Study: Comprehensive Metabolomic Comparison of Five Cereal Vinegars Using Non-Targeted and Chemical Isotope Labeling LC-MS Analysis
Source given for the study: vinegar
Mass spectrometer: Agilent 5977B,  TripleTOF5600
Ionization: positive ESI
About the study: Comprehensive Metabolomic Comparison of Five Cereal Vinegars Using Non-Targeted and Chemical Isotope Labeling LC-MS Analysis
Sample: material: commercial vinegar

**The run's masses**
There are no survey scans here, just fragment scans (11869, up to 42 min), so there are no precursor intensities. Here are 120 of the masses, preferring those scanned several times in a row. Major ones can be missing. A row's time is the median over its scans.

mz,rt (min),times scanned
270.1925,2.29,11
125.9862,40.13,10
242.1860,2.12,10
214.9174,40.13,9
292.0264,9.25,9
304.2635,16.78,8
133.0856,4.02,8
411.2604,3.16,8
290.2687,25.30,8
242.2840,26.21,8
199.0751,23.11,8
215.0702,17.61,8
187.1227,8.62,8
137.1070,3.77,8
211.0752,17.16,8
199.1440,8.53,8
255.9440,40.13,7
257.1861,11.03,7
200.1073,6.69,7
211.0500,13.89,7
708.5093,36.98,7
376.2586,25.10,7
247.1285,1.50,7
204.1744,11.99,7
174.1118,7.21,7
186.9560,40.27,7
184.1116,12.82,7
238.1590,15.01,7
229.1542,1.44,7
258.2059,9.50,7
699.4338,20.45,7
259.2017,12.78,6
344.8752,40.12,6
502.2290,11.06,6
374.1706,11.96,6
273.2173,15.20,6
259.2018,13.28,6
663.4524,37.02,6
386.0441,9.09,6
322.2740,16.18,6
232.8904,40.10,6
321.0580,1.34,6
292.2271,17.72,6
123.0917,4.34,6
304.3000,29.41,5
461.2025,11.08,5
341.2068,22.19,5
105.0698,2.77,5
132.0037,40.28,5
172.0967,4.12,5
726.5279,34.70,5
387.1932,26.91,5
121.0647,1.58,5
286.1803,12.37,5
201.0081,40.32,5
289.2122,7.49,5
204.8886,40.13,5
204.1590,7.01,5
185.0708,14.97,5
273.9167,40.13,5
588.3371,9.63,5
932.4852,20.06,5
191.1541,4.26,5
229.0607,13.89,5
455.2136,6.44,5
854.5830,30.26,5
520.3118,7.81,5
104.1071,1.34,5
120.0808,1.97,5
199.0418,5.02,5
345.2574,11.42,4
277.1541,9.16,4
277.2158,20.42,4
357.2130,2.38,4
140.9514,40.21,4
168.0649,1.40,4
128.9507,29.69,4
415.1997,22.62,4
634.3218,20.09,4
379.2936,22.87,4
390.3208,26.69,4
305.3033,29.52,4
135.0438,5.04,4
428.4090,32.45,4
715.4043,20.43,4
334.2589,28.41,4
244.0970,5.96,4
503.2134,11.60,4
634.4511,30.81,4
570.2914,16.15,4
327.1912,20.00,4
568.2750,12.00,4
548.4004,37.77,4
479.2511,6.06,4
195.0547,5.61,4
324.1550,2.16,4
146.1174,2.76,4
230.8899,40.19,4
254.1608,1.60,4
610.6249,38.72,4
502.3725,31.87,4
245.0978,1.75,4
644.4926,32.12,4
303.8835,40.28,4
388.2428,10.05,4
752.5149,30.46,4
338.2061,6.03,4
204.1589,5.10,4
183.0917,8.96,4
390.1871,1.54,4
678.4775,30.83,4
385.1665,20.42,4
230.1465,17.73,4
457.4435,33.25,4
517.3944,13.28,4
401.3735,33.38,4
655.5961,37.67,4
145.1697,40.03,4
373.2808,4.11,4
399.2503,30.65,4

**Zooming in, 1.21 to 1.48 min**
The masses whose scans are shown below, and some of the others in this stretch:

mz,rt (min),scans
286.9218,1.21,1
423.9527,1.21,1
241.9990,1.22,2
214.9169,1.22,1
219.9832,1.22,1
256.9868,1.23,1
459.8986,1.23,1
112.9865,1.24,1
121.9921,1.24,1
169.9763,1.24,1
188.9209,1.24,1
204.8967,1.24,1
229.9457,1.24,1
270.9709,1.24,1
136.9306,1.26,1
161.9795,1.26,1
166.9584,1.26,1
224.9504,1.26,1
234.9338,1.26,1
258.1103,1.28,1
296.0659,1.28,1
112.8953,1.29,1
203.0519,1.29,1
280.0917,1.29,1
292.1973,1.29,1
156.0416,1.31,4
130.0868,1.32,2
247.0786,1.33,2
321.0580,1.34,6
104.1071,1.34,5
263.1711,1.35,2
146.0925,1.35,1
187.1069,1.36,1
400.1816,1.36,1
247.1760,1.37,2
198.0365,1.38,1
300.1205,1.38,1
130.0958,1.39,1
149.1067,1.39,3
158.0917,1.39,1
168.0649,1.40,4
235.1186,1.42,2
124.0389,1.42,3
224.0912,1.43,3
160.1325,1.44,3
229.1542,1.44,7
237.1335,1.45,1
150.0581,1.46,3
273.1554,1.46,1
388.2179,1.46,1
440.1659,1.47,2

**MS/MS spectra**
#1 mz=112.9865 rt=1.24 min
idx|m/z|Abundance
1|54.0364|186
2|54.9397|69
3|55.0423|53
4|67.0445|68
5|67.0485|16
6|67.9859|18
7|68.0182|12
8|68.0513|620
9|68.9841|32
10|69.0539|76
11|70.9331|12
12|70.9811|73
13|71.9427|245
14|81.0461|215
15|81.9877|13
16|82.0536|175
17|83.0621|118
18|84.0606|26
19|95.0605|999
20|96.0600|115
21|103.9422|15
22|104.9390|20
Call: Best ion formula, uncertain: C4HO4+. Some main peaks are unassigned, so the spectrum may be mixed.

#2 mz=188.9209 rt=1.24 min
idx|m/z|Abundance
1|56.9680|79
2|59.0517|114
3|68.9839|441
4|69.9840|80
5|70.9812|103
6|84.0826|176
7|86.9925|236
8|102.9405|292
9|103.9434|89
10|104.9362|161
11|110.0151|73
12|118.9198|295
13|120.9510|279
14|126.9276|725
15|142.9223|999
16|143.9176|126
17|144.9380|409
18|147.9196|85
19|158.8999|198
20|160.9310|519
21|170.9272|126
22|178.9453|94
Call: Reads as inorganic or metal-containing ion.

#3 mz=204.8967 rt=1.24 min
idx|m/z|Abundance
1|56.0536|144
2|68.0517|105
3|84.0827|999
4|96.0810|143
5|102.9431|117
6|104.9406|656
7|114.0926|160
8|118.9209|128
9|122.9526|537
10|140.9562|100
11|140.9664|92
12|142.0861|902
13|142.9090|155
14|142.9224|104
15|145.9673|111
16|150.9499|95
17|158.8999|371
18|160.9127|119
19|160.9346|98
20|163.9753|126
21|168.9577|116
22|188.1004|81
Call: No confident match or formula.

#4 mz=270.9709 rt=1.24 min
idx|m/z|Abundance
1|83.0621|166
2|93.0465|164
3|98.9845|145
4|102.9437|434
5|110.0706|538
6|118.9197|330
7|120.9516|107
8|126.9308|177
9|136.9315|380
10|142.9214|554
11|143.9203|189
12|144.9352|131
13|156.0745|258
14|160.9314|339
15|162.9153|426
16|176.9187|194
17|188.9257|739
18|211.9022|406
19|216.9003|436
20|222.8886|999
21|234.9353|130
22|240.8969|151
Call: Not annotated.

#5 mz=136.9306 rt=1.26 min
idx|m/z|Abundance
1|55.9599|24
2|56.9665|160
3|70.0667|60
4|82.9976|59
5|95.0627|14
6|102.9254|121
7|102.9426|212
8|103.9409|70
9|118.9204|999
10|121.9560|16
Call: Reads as inorganic or metal-containing ion.

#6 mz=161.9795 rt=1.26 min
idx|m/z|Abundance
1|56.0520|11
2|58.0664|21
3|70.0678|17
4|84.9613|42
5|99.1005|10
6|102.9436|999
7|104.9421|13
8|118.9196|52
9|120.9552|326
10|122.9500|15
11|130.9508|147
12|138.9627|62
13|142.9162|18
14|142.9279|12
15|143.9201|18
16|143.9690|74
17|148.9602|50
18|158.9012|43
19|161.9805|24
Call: Reads as inorganic or metal-containing ion.

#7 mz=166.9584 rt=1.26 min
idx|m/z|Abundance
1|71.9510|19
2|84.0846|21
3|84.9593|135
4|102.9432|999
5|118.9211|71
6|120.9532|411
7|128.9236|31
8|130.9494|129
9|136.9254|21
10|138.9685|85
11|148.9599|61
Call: Reads as inorganic or metal-containing ion.

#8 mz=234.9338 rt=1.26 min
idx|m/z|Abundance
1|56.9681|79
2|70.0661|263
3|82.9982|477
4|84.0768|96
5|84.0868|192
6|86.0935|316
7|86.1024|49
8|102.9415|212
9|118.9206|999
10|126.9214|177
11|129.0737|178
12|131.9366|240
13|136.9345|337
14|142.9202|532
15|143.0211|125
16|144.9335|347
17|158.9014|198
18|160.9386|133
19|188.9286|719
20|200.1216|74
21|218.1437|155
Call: Precursor loses CH2O2 to 188.9286.

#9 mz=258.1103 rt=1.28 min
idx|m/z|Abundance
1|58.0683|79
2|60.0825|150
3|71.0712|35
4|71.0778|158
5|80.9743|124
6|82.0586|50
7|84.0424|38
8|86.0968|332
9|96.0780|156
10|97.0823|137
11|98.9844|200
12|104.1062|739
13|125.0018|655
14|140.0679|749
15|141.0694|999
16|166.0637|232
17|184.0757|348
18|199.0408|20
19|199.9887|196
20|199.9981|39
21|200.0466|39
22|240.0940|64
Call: Composition C8H21NO6P+; not identified further. Likely class: Glycerophospholipids.
Peaks: 80.9743 H2O3P+; 86.0968 C5H12N+; 98.9844 H4O4P+; 104.1062 C5H14NO+; 166.0637 C5H13NO3P+

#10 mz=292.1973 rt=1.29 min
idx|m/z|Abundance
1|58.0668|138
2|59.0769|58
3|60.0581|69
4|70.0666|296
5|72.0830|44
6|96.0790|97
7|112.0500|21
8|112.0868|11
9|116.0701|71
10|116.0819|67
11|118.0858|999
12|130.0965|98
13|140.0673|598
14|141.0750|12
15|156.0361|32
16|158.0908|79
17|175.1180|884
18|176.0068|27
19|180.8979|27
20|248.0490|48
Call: Small ions: 130.0965 C5H12N3O+, 118.0858 C5H12NO2+, 116.0701 C5H10NO2+. Formula candidates: C11H26N5O4+, score 0.19.

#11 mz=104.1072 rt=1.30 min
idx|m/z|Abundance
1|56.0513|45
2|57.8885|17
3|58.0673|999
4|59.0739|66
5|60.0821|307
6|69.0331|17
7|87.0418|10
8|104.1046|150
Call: Best ion formula, uncertain: C5H14NO+. Possibly formed in the source. Some main peaks are unassigned, so the spectrum may be mixed.

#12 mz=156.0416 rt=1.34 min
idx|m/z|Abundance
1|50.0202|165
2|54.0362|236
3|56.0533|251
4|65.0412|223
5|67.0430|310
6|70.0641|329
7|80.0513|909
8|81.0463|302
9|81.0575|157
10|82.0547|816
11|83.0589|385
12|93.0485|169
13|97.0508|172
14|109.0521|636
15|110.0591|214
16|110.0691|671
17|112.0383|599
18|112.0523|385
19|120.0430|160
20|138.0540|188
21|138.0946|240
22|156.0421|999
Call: Best ion formula, uncertain: C3H11NO4P+. This spectrum alone may not be enough to confirm it. Some main peaks are unassigned, so the spectrum may be mixed.

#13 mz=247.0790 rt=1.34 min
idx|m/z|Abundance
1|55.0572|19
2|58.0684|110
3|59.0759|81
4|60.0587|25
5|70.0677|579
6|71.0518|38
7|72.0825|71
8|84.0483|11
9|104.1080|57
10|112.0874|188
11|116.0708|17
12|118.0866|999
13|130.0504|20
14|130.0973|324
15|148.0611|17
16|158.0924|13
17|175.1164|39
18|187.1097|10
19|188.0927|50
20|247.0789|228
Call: Not annotated.

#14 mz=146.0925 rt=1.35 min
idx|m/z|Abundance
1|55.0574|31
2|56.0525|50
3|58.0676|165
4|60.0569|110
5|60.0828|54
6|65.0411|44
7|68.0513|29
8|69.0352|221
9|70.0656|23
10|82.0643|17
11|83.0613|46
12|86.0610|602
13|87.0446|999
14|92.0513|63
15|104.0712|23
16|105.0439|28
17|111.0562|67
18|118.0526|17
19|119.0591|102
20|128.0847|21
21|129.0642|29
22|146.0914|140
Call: Best ion formula, uncertain: C5H12N3O2+. This spectrum alone may not be enough to confirm it.
Peaks: 83.0613 C4H7N2+; 86.0610 C4H8NO+; 87.0446 C4H7O2+; 111.0562 C5H7N2O+; 146.0914 precursor

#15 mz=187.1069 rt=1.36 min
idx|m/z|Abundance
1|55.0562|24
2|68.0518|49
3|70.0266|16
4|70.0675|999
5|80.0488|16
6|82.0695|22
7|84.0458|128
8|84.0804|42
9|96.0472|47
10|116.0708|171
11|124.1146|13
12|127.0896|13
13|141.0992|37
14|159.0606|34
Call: Small ions: 116.0708 C5H10NO2+.

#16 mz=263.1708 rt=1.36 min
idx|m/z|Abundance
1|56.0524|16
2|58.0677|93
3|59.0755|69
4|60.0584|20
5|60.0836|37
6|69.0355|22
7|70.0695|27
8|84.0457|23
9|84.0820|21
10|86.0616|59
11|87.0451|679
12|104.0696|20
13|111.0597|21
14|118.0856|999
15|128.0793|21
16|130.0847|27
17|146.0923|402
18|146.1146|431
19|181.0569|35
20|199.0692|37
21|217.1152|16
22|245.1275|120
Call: Small ions: 118.0856 C5H12NO2+.

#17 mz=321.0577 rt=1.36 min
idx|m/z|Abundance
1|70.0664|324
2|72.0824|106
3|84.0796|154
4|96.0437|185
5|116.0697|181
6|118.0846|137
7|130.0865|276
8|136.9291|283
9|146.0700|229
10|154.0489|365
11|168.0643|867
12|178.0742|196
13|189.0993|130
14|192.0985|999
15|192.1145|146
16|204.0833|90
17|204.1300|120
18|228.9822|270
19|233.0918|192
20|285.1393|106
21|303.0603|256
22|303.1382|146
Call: Small ions: 116.0697 C5H10NO2+, 84.0796 C5H10N+, 70.0664 C4H8N+. Commonly read as 84.0796 (lysine or pipecolate immonium), 70.0664 (proline immonium), though other structures fit.

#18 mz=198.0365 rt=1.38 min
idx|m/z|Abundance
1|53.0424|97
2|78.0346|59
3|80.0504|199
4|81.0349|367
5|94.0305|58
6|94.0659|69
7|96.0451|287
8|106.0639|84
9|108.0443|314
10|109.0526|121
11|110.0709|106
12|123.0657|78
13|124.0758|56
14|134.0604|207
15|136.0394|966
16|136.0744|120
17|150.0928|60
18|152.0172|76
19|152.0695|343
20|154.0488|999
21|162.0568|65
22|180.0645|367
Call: Small ions: 96.0451 C5H6NO+.

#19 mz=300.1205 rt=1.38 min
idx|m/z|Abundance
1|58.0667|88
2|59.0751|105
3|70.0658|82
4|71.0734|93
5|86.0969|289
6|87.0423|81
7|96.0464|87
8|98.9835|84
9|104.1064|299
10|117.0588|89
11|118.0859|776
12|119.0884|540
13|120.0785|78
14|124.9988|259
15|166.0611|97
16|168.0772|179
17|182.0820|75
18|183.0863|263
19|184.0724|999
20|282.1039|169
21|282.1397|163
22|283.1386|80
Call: Probably LPC 2:0, C10H22NO7P, as [M+H]+.
Peaks: 70.0658 C4H8N+; 86.0969 C5H12N+; 98.9835 H4O4P+; 104.1064 C5H14NO+; 118.0859 C5H12NO2+; 124.9988 C2H6O4P+; 168.0772 C5H15NO3P+; 182.0820 C9H12NO3+; 184.0724 C5H15NO4P+

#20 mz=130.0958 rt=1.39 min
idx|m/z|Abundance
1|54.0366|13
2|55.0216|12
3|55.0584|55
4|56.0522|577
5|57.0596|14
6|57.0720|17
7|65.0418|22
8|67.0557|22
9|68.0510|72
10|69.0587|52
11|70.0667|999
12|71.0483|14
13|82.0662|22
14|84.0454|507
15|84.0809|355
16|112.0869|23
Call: Small ions: 84.0809 C5H10N+. Commonly read as 84.0809 (lysine or pipecolate immonium), though other structures fit.

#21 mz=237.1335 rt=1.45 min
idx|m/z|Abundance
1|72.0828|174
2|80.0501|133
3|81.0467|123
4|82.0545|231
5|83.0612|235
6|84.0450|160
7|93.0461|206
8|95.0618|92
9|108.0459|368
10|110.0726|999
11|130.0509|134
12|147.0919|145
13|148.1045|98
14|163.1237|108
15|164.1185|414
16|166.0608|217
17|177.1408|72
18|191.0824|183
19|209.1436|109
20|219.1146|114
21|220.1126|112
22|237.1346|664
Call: Likely formula C11H16N4O2 ([M+H]+, ion C11H17N4O2+). Likely class: Carboxylic acids and derivatives.
Peaks: 80.0501 C5H6N+; 83.0612 C4H7N2+; 84.0450 C4H6NO+; 147.0919 C9H11N2+; 163.1237 C10H15N2+; 164.1185 C9H14N3+; 166.0608 C7H8N3O2+; 191.0824 C10H11N2O2+; 237.1346 precursor

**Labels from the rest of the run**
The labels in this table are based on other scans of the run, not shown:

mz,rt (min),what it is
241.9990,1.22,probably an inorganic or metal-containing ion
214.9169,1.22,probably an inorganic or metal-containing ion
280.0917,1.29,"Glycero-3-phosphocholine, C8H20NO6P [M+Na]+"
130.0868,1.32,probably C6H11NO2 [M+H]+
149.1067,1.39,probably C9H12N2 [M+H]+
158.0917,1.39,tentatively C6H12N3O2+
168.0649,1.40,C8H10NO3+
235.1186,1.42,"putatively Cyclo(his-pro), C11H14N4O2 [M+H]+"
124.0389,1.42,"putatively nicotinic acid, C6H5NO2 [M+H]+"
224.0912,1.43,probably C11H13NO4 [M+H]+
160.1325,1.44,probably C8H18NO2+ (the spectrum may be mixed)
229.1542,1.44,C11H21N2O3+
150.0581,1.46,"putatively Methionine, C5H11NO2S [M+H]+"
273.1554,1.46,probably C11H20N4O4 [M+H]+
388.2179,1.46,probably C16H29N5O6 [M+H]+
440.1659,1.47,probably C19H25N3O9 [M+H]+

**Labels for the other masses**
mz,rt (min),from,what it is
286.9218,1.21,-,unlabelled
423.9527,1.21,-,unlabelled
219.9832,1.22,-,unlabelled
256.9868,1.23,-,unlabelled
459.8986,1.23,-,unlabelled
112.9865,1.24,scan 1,tentatively C4HO4+ (the spectrum may be mixed)
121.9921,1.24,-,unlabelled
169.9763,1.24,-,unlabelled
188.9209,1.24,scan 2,probably an inorganic or metal-containing ion
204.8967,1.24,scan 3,unlabelled
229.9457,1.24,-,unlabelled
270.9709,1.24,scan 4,unlabelled
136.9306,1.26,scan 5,probably an inorganic or metal-containing ion
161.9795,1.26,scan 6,probably an inorganic or metal-containing ion
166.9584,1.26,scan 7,probably an inorganic or metal-containing ion
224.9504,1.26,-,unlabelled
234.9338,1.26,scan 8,unlabelled
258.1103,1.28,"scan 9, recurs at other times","C8H21NO6P+ (perhaps background, or a peak's tail)"
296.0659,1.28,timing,probably [M+K]+ of the molecule that gives 280.0917 (Glycero-3-phosphocholine)
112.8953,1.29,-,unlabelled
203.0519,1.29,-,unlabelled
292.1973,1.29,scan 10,unlabelled
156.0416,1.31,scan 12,tentatively C3H11NO4P+ (the spectrum may be mixed)
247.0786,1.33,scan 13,unlabelled
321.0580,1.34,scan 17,unlabelled
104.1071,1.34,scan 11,tentatively C5H14NO+ (the spectrum may be mixed)
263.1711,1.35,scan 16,unlabelled
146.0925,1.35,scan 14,tentatively C5H12N3O2+
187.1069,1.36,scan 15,unlabelled
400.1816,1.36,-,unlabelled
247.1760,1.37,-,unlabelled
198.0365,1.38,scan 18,unlabelled
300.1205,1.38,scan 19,"likely LPC 2:0, C10H22NO7P [M+H]+, often an added standard"
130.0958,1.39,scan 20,unlabelled
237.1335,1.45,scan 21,probably C11H16N4O2 [M+H]+

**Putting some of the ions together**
- At 1.29 min, 2 masses probably come from one molecule, Glycero-3-phosphocholine (C8H20NO6P): 280.0917 [M+Na]+ and 296.0659 [M+K]+.